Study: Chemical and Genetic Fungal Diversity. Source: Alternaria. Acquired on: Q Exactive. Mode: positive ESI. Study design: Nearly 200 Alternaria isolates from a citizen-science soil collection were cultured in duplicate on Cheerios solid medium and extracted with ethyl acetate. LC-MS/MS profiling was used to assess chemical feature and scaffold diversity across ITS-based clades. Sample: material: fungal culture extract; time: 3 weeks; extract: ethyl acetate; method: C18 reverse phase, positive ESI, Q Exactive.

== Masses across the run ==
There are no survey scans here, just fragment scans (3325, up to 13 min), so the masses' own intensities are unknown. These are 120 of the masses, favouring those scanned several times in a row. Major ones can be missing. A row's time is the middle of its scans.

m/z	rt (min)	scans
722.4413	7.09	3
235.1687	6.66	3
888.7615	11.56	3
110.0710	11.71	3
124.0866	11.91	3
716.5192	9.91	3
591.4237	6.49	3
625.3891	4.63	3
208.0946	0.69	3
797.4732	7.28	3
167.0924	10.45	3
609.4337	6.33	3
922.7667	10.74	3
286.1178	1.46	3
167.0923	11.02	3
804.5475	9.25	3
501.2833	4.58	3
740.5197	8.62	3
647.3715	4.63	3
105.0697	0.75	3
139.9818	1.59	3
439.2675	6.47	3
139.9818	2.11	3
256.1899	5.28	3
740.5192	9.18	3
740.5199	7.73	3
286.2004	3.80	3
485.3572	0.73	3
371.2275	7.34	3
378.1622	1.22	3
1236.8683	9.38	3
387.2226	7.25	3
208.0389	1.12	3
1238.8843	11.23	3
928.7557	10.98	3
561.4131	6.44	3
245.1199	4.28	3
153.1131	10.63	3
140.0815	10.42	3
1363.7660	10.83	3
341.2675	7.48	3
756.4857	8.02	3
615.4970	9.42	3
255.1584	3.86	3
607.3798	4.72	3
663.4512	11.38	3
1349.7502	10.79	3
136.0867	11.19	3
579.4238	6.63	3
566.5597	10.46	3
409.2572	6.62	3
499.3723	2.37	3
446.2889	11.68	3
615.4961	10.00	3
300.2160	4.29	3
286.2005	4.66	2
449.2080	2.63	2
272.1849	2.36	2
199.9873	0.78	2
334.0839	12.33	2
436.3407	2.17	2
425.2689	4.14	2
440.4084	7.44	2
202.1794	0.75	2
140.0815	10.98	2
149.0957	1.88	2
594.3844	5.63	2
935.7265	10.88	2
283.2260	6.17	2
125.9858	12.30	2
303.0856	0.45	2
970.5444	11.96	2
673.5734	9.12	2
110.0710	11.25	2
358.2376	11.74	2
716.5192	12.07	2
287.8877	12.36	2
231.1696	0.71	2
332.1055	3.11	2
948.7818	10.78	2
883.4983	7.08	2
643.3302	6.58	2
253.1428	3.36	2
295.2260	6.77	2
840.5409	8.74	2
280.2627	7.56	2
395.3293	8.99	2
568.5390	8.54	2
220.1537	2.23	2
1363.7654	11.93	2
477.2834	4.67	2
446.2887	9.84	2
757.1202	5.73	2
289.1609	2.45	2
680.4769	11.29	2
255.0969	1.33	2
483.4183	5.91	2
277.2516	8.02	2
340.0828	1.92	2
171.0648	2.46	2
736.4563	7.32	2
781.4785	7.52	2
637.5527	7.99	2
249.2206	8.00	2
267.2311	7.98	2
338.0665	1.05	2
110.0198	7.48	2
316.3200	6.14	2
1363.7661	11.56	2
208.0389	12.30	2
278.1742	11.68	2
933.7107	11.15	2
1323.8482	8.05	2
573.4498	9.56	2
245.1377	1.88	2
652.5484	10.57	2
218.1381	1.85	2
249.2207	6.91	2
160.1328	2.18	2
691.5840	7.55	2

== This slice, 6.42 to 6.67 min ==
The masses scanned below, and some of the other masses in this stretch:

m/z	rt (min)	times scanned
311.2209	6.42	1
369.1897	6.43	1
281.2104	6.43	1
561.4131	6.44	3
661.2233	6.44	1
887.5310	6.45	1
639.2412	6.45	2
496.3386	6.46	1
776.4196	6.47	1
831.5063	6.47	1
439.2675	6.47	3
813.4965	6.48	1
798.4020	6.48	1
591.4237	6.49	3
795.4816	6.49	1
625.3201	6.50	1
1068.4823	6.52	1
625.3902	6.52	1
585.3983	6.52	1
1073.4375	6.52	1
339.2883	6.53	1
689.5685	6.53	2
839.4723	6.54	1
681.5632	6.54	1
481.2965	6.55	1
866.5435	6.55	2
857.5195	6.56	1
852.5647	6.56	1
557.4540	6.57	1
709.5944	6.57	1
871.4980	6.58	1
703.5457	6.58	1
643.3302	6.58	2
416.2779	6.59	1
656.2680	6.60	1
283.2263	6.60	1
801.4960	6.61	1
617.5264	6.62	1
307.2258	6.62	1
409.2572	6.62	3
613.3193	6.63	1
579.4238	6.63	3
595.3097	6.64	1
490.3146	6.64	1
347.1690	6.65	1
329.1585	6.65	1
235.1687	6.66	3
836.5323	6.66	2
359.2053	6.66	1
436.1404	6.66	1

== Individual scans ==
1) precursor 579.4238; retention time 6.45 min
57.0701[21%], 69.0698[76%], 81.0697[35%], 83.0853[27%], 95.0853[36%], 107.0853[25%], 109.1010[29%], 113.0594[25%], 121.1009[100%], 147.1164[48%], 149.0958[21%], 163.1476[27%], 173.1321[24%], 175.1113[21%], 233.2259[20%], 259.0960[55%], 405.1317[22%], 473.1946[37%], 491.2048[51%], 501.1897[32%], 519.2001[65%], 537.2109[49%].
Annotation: Tentative composition C34H59O7+. This ion alone may not settle the call.
Fragment ions: 57.0701 C4H9+; 69.0698 C5H9+; 81.0697 C6H9+; 83.0853 C6H11+; 95.0853 C7H11+; 107.0853 C8H11+; 109.1010 C8H13+; 113.0594 C6H9O2+; 147.1164 C11H15+; 149.0958 C10H13O+; 163.1476 C12H19+; 173.1321 C13H17+; 175.1113 C12H15O+; 233.2259 C17H29+; 259.0960 C15H15O4+

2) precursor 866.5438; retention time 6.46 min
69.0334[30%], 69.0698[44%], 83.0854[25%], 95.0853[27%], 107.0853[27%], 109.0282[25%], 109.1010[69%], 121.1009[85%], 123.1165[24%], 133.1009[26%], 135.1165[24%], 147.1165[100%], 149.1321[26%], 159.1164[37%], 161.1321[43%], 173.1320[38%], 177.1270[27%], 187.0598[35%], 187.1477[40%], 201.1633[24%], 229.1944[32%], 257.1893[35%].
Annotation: Tentative composition C43H80NO16+.
Fragment ions: 69.0334 C4H5O+; 69.0698 C5H9+; 83.0854 C6H11+; 95.0853 C7H11+; 107.0853 C8H11+; 109.0282 C6H5O2+; 109.1010 C8H13+; 123.1165 C9H15+; 133.1009 C10H13+; 135.1165 C10H15+; 147.1165 C11H15+; 149.1321 C11H17+; 159.1164 C12H15+; 161.1321 C12H17+; 173.1320 C13H17+; 177.1270 C12H17O+; 187.0598 C8H11O5+; 187.1477 C14H19+; 201.1633 C15H21+; 229.1944 C17H25+; 257.1893 C18H25O+
Ranked candidates for C43H76O16 [M+NH4]+: CCC(C)CC(C)CC(C)C(OC1OC(COC(C)=O)C(O)C(O)C1O)C(C)C=C(C)C(O)C(C)C=C(C)C(O)C(C)C=C(C)C(=O)OCC(O)C(O)C(O)C(O)CO, p=0.08; CCC(C)CC(C)CC(C)C(OC1OC(COC(C)=O)C(O)C(O)C1O)C(C)C=C(C)CC(C)(O)C=C(C)C(O)C(C)C=C(C)C(=O)OCC(O)C(O)C(O)C(O)CO, p=0.03; not listed, p=0.89

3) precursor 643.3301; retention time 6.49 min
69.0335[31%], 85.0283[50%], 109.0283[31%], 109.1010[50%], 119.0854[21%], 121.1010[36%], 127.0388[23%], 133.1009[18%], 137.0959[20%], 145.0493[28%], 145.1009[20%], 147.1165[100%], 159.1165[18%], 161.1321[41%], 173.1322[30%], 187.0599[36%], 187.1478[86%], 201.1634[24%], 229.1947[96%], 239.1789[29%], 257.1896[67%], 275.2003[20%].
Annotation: The ion is C32H51O13+.
Fragment ions: 69.0335 C4H5O+; 85.0283 C4H5O2+; 109.0283 C6H5O2+; 109.1010 C8H13+; 119.0854 C9H11+; 127.0388 C6H7O3+; 133.1009 C10H13+; 137.0959 C9H13O+; 145.0493 C6H9O4+; 145.1009 C11H13+; 147.1165 C11H15+; 159.1165 C12H15+; 161.1321 C12H17+; 173.1322 C13H17+; 187.0599 C8H11O5+; 187.1478 C14H19+; 201.1634 C15H21+; 229.1947 C17H25+; 239.1789 C18H23+; 257.1896 C18H25O+; 275.2003 C18H27O2+

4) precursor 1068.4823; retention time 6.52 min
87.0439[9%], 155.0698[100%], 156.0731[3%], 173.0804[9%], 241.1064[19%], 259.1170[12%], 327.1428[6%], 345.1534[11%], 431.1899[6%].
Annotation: Ion C48H78NO25+, likely [M+NH4]+ of C48H74O25; structure open.
Fragment ions: 87.0439 C4H7O2+; 155.0698 C8H11O3+; 173.0804 C8H13O4+; 241.1064 C12H17O5+; 259.1170 C12H19O6+; 327.1428 C16H23O7+; 345.1534 C16H25O8+; 431.1899 C20H31O10+
Ranked candidates for C48H74O25 [M+NH4]+: CC(O)CC(=O)OC(C)CC(=O)OC(C)CC(=O)OC(C)CC(=O)OC(C)CC(=O)OC(C)CC(=O)OC(C)CC(=O)OC(C)CC(=O)OC(C)CC(=O)OC(C)CC(=O)OC(C)CC(=O)OC(C)CC(=O)O (in silico), p=0.21; not listed, p=0.79

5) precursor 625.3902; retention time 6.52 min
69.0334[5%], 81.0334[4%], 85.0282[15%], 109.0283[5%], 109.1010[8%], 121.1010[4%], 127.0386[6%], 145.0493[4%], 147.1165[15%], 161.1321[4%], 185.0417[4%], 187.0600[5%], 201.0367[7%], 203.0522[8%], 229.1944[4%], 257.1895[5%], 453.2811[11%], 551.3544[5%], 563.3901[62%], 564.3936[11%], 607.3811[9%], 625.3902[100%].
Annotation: Ion C32H58NaO10+, likely [M+Na]+ of C32H58O10; structure open.
Fragment ions: 69.0334 C4H5O+; 81.0334 C5H5O+; 85.0282 C4H5O2+; 109.0283 C6H5O2+; 109.1010 C8H13+; 127.0386 C6H7O3+; 145.0493 C6H9O4+; 147.1165 C11H15+; 161.1321 C12H17+; 185.0417 C6H10NaO5+; 187.0600 C8H11O5+; 201.0367 C6H10NaO6+; 203.0522 C6H12NaO6+; 229.1944 C17H25+; 257.1895 C18H25O+; 453.2811 C23H42NaO7+; 563.3901 C31H56NaO7+; 607.3811 C32H56NaO9+; 625.3902 precursor
Ranked candidates for C32H58O10 [M+Na]+: Bionectriol B, CCC(C)CC(C)CC(C)C(OC1OC(CO)C(O)C(O)C1O)C(C)C=C(C)C(O)C(C)C=C(C)C(O)C(C)C(=O)O, p=0.22; not listed, p=0.78

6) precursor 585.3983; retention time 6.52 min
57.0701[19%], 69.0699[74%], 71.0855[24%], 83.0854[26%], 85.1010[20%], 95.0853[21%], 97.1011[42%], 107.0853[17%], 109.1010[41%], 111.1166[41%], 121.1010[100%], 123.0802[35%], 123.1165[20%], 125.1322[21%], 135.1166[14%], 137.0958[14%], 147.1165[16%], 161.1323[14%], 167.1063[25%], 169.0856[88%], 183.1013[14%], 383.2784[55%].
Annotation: Tentative composition C32H57O9+.
Fragment ions: 57.0701 C4H9+; 69.0699 C5H9+; 71.0855 C5H11+; 83.0854 C6H11+; 85.1010 C6H13+; 95.0853 C7H11+; 97.1011 C7H13+; 107.0853 C8H11+; 109.1010 C8H13+; 111.1166 C8H15+; 123.0802 C8H11O+; 123.1165 C9H15+; 125.1322 C9H17+; 135.1166 C10H15+; 137.0958 C9H13O+; 147.1165 C11H15+; 161.1323 C12H17+; 167.1063 C10H15O2+; 169.0856 C9H13O3+; 183.1013 C10H15O3+; 383.2784 C22H39O5+

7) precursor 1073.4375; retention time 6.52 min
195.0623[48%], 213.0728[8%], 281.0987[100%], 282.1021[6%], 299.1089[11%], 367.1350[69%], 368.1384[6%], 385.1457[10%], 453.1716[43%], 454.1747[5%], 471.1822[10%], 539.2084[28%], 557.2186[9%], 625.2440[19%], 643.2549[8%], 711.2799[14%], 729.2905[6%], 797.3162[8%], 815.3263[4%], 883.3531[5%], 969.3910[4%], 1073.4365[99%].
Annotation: Comes out with scan 4, and together they fit one molecule, C48H74O25, as [M+NH4]+ there and [M+Na]+ here. The ion is then C48H74NaO25+.
Fragment ions: 195.0623 C8H12NaO4+; 213.0728 C8H14NaO5+; 281.0987 C12H18NaO6+; 299.1089 C12H20NaO7+; 367.1350 C16H24NaO8+; 385.1457 C16H26NaO9+; 453.1716 C20H30NaO10+; 471.1822 C20H32NaO11+; 625.2440 C28H42NaO14+; 643.2549 C28H44NaO15+; 711.2799 C32H48NaO16+; 729.2905 C32H50NaO17+; 797.3162 C36H54NaO18+; 815.3263 C36H56NaO19+; 883.3531 C40H60NaO20+; 1073.4365 precursor
Ranked candidates for C48H74O25 [M+Na]+: CC(O)CC(=O)OC(C)CC(=O)OC(C)CC(=O)OC(C)CC(=O)OC(C)CC(=O)OC(C)CC(=O)OC(C)CC(=O)OC(C)CC(=O)OC(C)CC(=O)OC(C)CC(=O)OC(C)CC(=O)OC(C)CC(=O)O (in silico), p=0.22; not listed, p=0.78

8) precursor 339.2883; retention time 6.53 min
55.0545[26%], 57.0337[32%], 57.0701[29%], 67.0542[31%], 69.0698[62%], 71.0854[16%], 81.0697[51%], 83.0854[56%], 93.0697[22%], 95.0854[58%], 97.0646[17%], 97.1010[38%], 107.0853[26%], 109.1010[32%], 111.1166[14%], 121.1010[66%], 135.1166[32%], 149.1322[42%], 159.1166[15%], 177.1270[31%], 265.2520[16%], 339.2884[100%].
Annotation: The ion is C21H39O3+.
Fragment ions: 55.0545 C4H7+; 57.0337 C3H5O+; 57.0701 C4H9+; 67.0542 C5H7+; 69.0698 C5H9+; 71.0854 C5H11+; 81.0697 C6H9+; 83.0854 C6H11+; 93.0697 C7H9+; 95.0854 C7H11+; 97.0646 C6H9O+; 97.1010 C7H13+; 107.0853 C8H11+; 109.1010 C8H13+; 111.1166 C8H15+; 135.1166 C10H15+; 149.1322 C11H17+; 159.1166 C12H15+; 177.1270 C12H17O+; 265.2520 C18H33O+; 339.2884 precursor

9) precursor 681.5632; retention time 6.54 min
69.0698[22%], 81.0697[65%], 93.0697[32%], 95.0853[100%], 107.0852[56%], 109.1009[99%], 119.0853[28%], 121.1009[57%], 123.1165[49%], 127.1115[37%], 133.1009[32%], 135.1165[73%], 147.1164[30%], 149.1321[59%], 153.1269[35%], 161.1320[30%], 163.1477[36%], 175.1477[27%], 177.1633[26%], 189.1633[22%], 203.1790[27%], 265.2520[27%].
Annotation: Candidate ion formulas, none certain: C41H77O7+ 0.59. The first would be C41H76O7 as [M+H]+. Assuming C41H77O7+: assigned product ions: 265.2520 C18H33O+, 203.1790 C15H23+, 189.1633 C14H21+, 177.1633 C13H21+, 175.1477 C13H19+, 163.1477 C12H19+, 161.1320 C12H17+, 153.1269 C10H17O+, 149.1321 C11H17+, 147.1164 C11H15+, 135.1165 C10H15+, 133.1009 C10H13+, 127.1115 C8H15O+, 123.1165 C9H15+, 119.0853 C9H11+, 109.1009 C8H13+, 107.0852 C8H11+, 95.0853 C7H11+, 93.0697 C7H9+, 81.0697 C6H9+, 69.0698 C5H9+.

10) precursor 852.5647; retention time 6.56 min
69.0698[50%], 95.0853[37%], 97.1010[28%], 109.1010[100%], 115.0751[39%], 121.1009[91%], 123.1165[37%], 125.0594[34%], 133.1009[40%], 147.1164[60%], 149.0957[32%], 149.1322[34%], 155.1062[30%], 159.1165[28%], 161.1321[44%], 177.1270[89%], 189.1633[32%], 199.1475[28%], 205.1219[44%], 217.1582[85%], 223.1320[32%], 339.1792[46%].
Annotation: Small ions: 161.1321 C12H17+, 159.1165 C12H15+, 155.1062 C9H15O2+, 149.1322 C11H17+, 149.0957 C10H13O+, 147.1164 C11H15+, 133.1009 C10H13+, 125.0594 C7H9O2+, 123.1165 C9H15+, 115.0751 C6H11O2+, 109.1010 C8H13+, 97.1010 C7H13+, 95.0853 C7H11+, 69.0698 C5H9+.

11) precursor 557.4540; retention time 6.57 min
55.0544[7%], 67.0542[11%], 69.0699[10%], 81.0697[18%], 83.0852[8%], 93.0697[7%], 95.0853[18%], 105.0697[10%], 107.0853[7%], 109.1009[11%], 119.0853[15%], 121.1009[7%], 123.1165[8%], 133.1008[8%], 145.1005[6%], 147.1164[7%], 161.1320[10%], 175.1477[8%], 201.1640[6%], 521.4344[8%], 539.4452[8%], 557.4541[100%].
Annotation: The ion is C36H61O4+.
Fragment ions: 55.0544 C4H7+; 67.0542 C5H7+; 69.0699 C5H9+; 81.0697 C6H9+; 83.0852 C6H11+; 93.0697 C7H9+; 95.0853 C7H11+; 105.0697 C8H9+; 107.0853 C8H11+; 109.1009 C8H13+; 119.0853 C9H11+; 123.1165 C9H15+; 133.1008 C10H13+; 145.1005 C11H13+; 147.1164 C11H15+; 161.1320 C12H17+; 175.1477 C13H19+; 201.1640 C15H21+; 521.4344 C36H57O2+; 539.4452 C36H59O3+; 557.4541 precursor

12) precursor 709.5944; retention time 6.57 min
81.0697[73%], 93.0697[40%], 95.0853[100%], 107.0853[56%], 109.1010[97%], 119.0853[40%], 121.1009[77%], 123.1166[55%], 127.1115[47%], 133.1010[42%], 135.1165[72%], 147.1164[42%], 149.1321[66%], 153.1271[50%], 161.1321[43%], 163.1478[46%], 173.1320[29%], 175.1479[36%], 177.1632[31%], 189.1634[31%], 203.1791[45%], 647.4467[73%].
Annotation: Small ions: 173.1320 C13H17+, 163.1478 C12H19+, 161.1321 C12H17+, 153.1271 C10H17O+, 149.1321 C11H17+, 147.1164 C11H15+, 135.1165 C10H15+, 133.1010 C10H13+, 127.1115 C8H15O+, 123.1166 C9H15+, 119.0853 C9H11+, 109.1010 C8H13+, 107.0853 C8H11+, 95.0853 C7H11+, 93.0697 C7H9+, 81.0697 C6H9+.

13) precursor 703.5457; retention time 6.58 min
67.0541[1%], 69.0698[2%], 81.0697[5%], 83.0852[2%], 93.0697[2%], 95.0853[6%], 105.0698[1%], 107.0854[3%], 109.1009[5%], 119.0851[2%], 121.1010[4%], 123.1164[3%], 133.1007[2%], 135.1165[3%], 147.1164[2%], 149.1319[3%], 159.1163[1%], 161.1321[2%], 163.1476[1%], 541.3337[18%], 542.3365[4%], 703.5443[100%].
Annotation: Small ions: 163.1476 C12H19+, 161.1321 C12H17+, 159.1163 C12H15+, 149.1319 C11H17+, 147.1164 C11H15+, 135.1165 C10H15+, 133.1007 C10H13+, 123.1164 C9H15+, 119.0851 C9H11+, 109.1009 C8H13+, 107.0854 C8H11+, 105.0698 C8H9+, 95.0853 C7H11+, 93.0697 C7H9+, 83.0852 C6H11+, 81.0697 C6H9+, 69.0698 C5H9+, 67.0541 C5H7+.

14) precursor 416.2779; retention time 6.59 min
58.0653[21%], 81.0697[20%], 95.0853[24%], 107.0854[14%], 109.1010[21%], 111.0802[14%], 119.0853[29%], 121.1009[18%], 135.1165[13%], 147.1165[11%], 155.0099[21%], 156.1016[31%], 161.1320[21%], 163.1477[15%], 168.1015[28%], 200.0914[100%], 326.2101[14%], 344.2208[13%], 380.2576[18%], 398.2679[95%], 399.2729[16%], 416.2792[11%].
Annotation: Level 3: related to the [M+H]+ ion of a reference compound, CCC(C)c1c(O)c(C(=O)C2C3C(C)CC(C)CC3C=CC2C2(C)OC2C)c(O)n1C, with -CH2 (-14.0157 Da). That gives C25H37NO4 ([M+H]+). Treat the relationship as a lead only.
Fragment ions: 81.0697 C6H9+; 95.0853 C7H11+; 107.0854 C8H11+; 109.1010 C8H13+; 119.0853 C9H11+; 147.1165 C11H15+; 156.1016 C8H14NO2+; 161.1320 C12H17+; 163.1477 C12H19+; 168.1015 C9H14NO2+; 200.0914 C9H14NO4+; 326.2101 C21H28NO2+; 344.2208 C21H30NO3+; 380.2576 C25H34NO2+; 398.2679 C25H36NO3+; 416.2792 precursor

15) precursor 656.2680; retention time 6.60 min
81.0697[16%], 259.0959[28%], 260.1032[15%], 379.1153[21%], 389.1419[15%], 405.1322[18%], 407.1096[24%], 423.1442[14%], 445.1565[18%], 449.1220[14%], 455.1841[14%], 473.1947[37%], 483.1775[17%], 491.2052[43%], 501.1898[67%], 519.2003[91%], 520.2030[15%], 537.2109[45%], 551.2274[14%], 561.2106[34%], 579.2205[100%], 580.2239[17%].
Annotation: [M+NH4]+ of C34H38O12; a weak lead is Cochliodone A, CC(=O)OC1(C)C(=O)C2=COC3(CCCC(C)O3)CC2=C(C2=C3CC4(CCCC(C)O4)OC=C3C(=O)C(C)(OC(C)=O)C2=O)C1=O or something close to it.
Fragment ions: 81.0697 C6H9+; 259.0959 C15H15O4+; 260.1032 C15H16O4+•; 379.1153 C22H19O6+; 389.1419 C17H25O10+; 405.1322 C24H21O6+; 423.1442 C24H23O7+; 445.1565 C19H27NO11+•; 449.1220 C25H21O8+; 473.1947 C29H29O6+; 491.2052 C29H31O7+; 519.2003 C30H31O8+; 537.2109 C30H33O9+; 551.2274 C31H35O9+; 561.2106 C32H33O9+; 579.2205 C32H35O10+
Ranked candidates for C34H38O12 [M+NH4]+: Cochliodone A, CC(=O)OC1(C)C(=O)C2=COC3(CCCC(C)O3)CC2=C(C2=C3CC4(CCCC(C)O4)OC=C3C(=O)C(C)(OC(C)=O)C2=O)C1=O, p=0.43; Cochliodone H, CC(=O)OC1(C)C(=O)C2=COC(CCCC(C)O)=CC2=C(C2=C3CC4(CCCC(C)O4)OC=C3C(=O)C(C)(OC(C)=O)C2=O)C1=O, p=0.11; not listed, p=0.46

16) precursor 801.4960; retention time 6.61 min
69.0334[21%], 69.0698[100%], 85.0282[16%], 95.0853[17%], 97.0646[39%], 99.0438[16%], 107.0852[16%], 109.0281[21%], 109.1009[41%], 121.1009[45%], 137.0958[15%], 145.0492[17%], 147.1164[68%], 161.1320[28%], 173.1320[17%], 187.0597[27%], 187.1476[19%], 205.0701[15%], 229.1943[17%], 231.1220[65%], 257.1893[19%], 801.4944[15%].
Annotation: Tentative composition C42H73O14+.
Fragment ions: 69.0334 C4H5O+; 69.0698 C5H9+; 85.0282 C4H5O2+; 95.0853 C7H11+; 97.0646 C6H9O+; 99.0438 C5H7O2+; 107.0852 C8H11+; 109.0281 C6H5O2+; 109.1009 C8H13+; 137.0958 C9H13O+; 145.0492 C6H9O4+; 147.1164 C11H15+; 161.1320 C12H17+; 173.1320 C13H17+; 187.0597 C8H11O5+; 187.1476 C14H19+; 205.0701 C8H13O6+; 229.1943 C17H25+; 231.1220 C11H19O5+; 257.1893 C18H25O+; 801.4944 precursor

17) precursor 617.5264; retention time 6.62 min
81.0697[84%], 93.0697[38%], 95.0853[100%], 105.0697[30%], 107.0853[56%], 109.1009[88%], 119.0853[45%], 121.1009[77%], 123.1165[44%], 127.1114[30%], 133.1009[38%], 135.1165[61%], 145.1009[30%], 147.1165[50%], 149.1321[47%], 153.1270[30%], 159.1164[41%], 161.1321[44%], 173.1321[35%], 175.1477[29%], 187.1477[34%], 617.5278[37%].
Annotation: The ion is best explained as C43H69O2+.
Fragment ions: 81.0697 C6H9+; 93.0697 C7H9+; 95.0853 C7H11+; 105.0697 C8H9+; 107.0853 C8H11+; 109.1009 C8H13+; 119.0853 C9H11+; 123.1165 C9H15+; 127.1114 C8H15O+; 133.1009 C10H13+; 135.1165 C10H15+; 145.1009 C11H13+; 147.1165 C11H15+; 149.1321 C11H17+; 153.1270 C10H17O+; 159.1164 C12H15+; 161.1321 C12H17+; 173.1321 C13H17+; 175.1477 C13H19+; 187.1477 C14H19+; 617.5278 precursor

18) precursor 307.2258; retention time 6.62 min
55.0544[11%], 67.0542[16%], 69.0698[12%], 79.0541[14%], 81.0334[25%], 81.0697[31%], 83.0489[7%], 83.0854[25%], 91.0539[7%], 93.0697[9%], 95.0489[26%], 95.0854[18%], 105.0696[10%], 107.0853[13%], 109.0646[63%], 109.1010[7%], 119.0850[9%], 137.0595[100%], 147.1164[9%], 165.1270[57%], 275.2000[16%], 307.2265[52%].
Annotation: The ion is C19H31O3+.
Fragment ions: 55.0544 C4H7+; 67.0542 C5H7+; 69.0698 C5H9+; 79.0541 C6H7+; 81.0334 C5H5O+; 81.0697 C6H9+; 83.0489 C5H7O+; 83.0854 C6H11+; 91.0539 C7H7+; 93.0697 C7H9+; 95.0489 C6H7O+; 95.0854 C7H11+; 105.0696 C8H9+; 107.0853 C8H11+; 109.0646 C7H9O+; 109.1010 C8H13+; 119.0850 C9H11+; 137.0595 C8H9O2+; 147.1164 C11H15+; 165.1270 C11H17O+; 275.2000 C18H27O2+; 307.2265 precursor

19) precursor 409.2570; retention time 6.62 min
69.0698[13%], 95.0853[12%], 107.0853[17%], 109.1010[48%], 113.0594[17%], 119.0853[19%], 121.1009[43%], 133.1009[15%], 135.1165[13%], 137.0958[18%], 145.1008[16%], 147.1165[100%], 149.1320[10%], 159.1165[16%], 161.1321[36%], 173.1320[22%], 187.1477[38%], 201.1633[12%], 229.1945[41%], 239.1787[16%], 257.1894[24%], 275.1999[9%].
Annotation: Ion C23H37O6+, likely [M+H]+ of C23H36O6; structure open.
Fragment ions: 69.0698 C5H9+; 95.0853 C7H11+; 107.0853 C8H11+; 109.1010 C8H13+; 113.0594 C6H9O2+; 119.0853 C9H11+; 133.1009 C10H13+; 135.1165 C10H15+; 137.0958 C9H13O+; 145.1008 C11H13+; 147.1165 C11H15+; 149.1320 C11H17+; 159.1165 C12H15+; 161.1321 C12H17+; 173.1320 C13H17+; 187.1477 C14H19+; 201.1633 C15H21+; 229.1945 C17H25+; 257.1894 C18H25O+; 275.1999 C18H27O2+

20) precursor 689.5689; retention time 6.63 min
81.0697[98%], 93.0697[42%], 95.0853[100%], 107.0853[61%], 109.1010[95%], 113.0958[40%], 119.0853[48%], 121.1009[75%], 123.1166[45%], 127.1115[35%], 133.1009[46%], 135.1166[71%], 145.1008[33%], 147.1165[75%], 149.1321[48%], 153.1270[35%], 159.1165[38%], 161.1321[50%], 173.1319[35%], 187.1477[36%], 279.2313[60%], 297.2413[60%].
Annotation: Candidate ion formulas, none certain: C43H77O6+ 0.89. The first would be C43H76O6 as [M+H]+. Assuming C43H77O6+: peaks explained: 297.2413 C18H33O3+, 279.2313 C18H31O2+, 187.1477 C14H19+, 173.1319 C13H17+, 161.1321 C12H17+, 159.1165 C12H15+, 153.1270 C10H17O+, 149.1321 C11H17+, 147.1165 C11H15+, 145.1008 C11H13+, 135.1166 C10H15+, 133.1009 C10H13+, 127.1115 C8H15O+, 123.1166 C9H15+, 119.0853 C9H11+, 113.0958 C7H13O+, 109.1010 C8H13+, 107.0853 C8H11+, 95.0853 C7H11+, 93.0697 C7H9+, 81.0697 C6H9+.

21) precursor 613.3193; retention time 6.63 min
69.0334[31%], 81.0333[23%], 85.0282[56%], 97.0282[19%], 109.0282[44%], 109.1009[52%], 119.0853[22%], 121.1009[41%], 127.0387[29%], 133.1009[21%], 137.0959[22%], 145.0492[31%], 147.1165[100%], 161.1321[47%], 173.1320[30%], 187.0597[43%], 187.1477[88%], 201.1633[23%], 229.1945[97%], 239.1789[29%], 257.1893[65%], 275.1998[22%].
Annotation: Ion C31H49O12+, likely [M+H]+ of C31H48O12; structure open.
Fragment ions: 69.0334 C4H5O+; 81.0333 C5H5O+; 85.0282 C4H5O2+; 97.0282 C5H5O2+; 109.0282 C6H5O2+; 109.1009 C8H13+; 119.0853 C9H11+; 127.0387 C6H7O3+; 133.1009 C10H13+; 137.0959 C9H13O+; 145.0492 C6H9O4+; 147.1165 C11H15+; 161.1321 C12H17+; 173.1320 C13H17+; 187.0597 C8H11O5+; 187.1477 C14H19+; 201.1633 C15H21+; 229.1945 C17H25+; 239.1789 C18H23+; 257.1893 C18H25O+; 275.1998 C18H27O2+

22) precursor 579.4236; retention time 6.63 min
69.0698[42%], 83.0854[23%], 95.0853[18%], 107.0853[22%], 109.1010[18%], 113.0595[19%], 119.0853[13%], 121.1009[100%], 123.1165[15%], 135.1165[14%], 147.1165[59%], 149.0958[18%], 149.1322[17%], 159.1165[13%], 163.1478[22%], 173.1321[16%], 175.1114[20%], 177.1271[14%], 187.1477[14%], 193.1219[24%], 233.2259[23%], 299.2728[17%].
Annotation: Ion C34H59O7+, likely [M+H]+ of C34H58O7; structure open.
Fragment ions: 69.0698 C5H9+; 83.0854 C6H11+; 95.0853 C7H11+; 107.0853 C8H11+; 109.1010 C8H13+; 113.0595 C6H9O2+; 119.0853 C9H11+; 123.1165 C9H15+; 135.1165 C10H15+; 147.1165 C11H15+; 149.0958 C10H13O+; 149.1322 C11H17+; 159.1165 C12H15+; 163.1478 C12H19+; 173.1321 C13H17+; 175.1114 C12H15O+; 177.1271 C12H17O+; 187.1477 C14H19+; 193.1219 C12H17O2+; 233.2259 C17H29+; 299.2728 C22H35+

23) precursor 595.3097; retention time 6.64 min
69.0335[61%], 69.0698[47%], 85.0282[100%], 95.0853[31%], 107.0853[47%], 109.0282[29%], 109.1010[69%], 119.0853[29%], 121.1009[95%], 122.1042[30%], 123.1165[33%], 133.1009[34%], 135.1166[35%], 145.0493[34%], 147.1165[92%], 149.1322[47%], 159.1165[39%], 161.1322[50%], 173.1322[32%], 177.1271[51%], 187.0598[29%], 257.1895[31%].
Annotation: Tentative composition C31H47O11+.
Fragment ions: 69.0335 C4H5O+; 69.0698 C5H9+; 85.0282 C4H5O2+; 95.0853 C7H11+; 107.0853 C8H11+; 109.0282 C6H5O2+; 109.1010 C8H13+; 119.0853 C9H11+; 123.1165 C9H15+; 133.1009 C10H13+; 135.1166 C10H15+; 145.0493 C6H9O4+; 147.1165 C11H15+; 149.1322 C11H17+; 159.1165 C12H15+; 161.1322 C12H17+; 173.1322 C13H17+; 177.1271 C12H17O+; 187.0598 C8H11O5+; 257.1895 C18H25O+

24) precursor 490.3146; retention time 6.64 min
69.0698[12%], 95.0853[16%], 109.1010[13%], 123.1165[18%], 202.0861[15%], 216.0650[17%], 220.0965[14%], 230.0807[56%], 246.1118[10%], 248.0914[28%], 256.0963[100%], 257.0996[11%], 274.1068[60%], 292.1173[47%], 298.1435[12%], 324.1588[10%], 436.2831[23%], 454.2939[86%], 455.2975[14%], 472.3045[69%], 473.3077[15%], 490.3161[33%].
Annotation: Level 2: C28H43NO6 | [M+H]+ | CCC(C)CC(C)C=C(C)C1OC(c2c(O)c(C3(O)CCC(=O)CC3O)cn(C)c2=O)CCC1C Isomers are not excluded.
Fragment ions: 109.1010 C8H13+; 123.1165 C9H15+; 202.0861 C12H12NO2+; 216.0650 C12H10NO3+; 220.0965 C12H14NO3+; 230.0807 C13H12NO3+; 246.1118 C14H16NO3+; 248.0914 C13H14NO4+; 256.0963 C15H14NO3+; 274.1068 C15H16NO4+; 292.1173 C15H18NO5+; 436.2831 C28H38NO3+; 454.2939 C28H40NO4+; 472.3045 C28H42NO5+; 490.3161 precursor

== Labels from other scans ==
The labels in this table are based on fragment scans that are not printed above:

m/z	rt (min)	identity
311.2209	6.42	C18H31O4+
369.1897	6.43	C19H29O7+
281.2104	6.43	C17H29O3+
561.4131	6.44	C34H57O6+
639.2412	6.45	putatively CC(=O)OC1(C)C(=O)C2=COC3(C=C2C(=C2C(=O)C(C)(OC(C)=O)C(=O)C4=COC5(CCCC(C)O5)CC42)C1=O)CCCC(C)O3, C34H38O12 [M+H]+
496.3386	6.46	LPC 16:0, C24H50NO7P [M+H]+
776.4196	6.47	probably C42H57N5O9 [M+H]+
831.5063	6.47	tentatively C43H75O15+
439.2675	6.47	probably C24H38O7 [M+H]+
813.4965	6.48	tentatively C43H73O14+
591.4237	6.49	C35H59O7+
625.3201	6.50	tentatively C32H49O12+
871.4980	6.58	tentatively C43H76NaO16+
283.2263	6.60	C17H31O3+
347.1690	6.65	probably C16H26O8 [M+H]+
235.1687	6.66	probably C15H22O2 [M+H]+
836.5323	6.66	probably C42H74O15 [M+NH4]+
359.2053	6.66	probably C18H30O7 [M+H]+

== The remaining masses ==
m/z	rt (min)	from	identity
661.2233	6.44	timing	probably [M+Na]+ of the molecule that gives 639.2412 (C34H38O12)
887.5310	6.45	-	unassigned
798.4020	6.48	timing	probably [M+Na]+ of the molecule that gives 776.4196 (C42H57N5O9)
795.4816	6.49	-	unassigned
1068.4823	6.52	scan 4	probably C48H74O25 [M+NH4]+
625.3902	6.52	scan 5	probably C32H58O10 [M+Na]+
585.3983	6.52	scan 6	tentatively C32H57O9+
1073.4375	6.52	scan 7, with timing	probably [M+Na]+ of the molecule that gives 1068.4823 (C48H74O25)
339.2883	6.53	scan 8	C21H39O3+
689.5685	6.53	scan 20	unassigned
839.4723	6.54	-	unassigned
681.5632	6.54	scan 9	unassigned
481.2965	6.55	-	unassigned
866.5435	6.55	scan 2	tentatively C43H80NO16+
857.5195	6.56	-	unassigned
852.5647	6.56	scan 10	unassigned
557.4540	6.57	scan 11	C36H61O4+
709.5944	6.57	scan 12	unassigned
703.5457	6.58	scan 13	unassigned
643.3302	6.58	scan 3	C32H51O13+
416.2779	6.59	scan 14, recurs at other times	probably C25H37NO4 [M+H]+ (perhaps background, or a peak's tail)
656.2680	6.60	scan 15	tentatively Cochliodone A or an isomer, C34H38O12 [M+NH4]+
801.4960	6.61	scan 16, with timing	probably [M+H-H2O]+ of the molecule that gives 836.5323 (C42H74O15)
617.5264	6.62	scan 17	C43H69O2+
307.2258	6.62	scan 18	C19H31O3+
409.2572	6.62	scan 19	probably C23H36O6 [M+H]+
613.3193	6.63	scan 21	probably C31H48O12 [M+H]+
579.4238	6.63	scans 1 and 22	probably C34H58O7 [M+H]+
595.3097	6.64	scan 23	tentatively C31H47O11+
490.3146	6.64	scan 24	putatively CCC(C)CC(C)C=C(C)C1OC(c2c(O)c(C3(O)CCC(=O)CC3O)cn(C)c2=O)CCC1C, C28H43NO6 [M+H]+
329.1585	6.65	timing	probably [M+H-H2O]+ of the molecule that gives 347.1690 (C16H26O8)
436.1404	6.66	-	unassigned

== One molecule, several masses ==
- At 6.45 min, 2 masses probably come from one molecule, putatively CC(=O)OC1(C)C(=O)C2=COC3(C=C2C(=C2C(=O)C(C)(OC(C)=O)C(=O)C4=COC5(CCCC(C)O5)CC42)C1=O)CCCC(C)O3 (C34H38O12): 639.2412 [M+H]+ and 661.2233 [M+Na]+.
- At 6.47 min, 2 masses probably come from one molecule, C42H57N5O9: 776.4196 [M+H]+ and 798.4020 [M+Na]+.
- At 6.52 min, 2 masses probably come from one molecule, C48H74O25: 1068.4823 [M+NH4]+ and 1073.4375 [M+Na]+.
- At 6.65 min, 2 masses probably come from one molecule, C16H26O8: 347.1690 [M+H]+ and 329.1585 [M+H-H2O]+.
- At 6.66 min, 2 masses probably come from one molecule, C42H74O15: 836.5323 [M+NH4]+ and 801.4960 [M+H-H2O]+.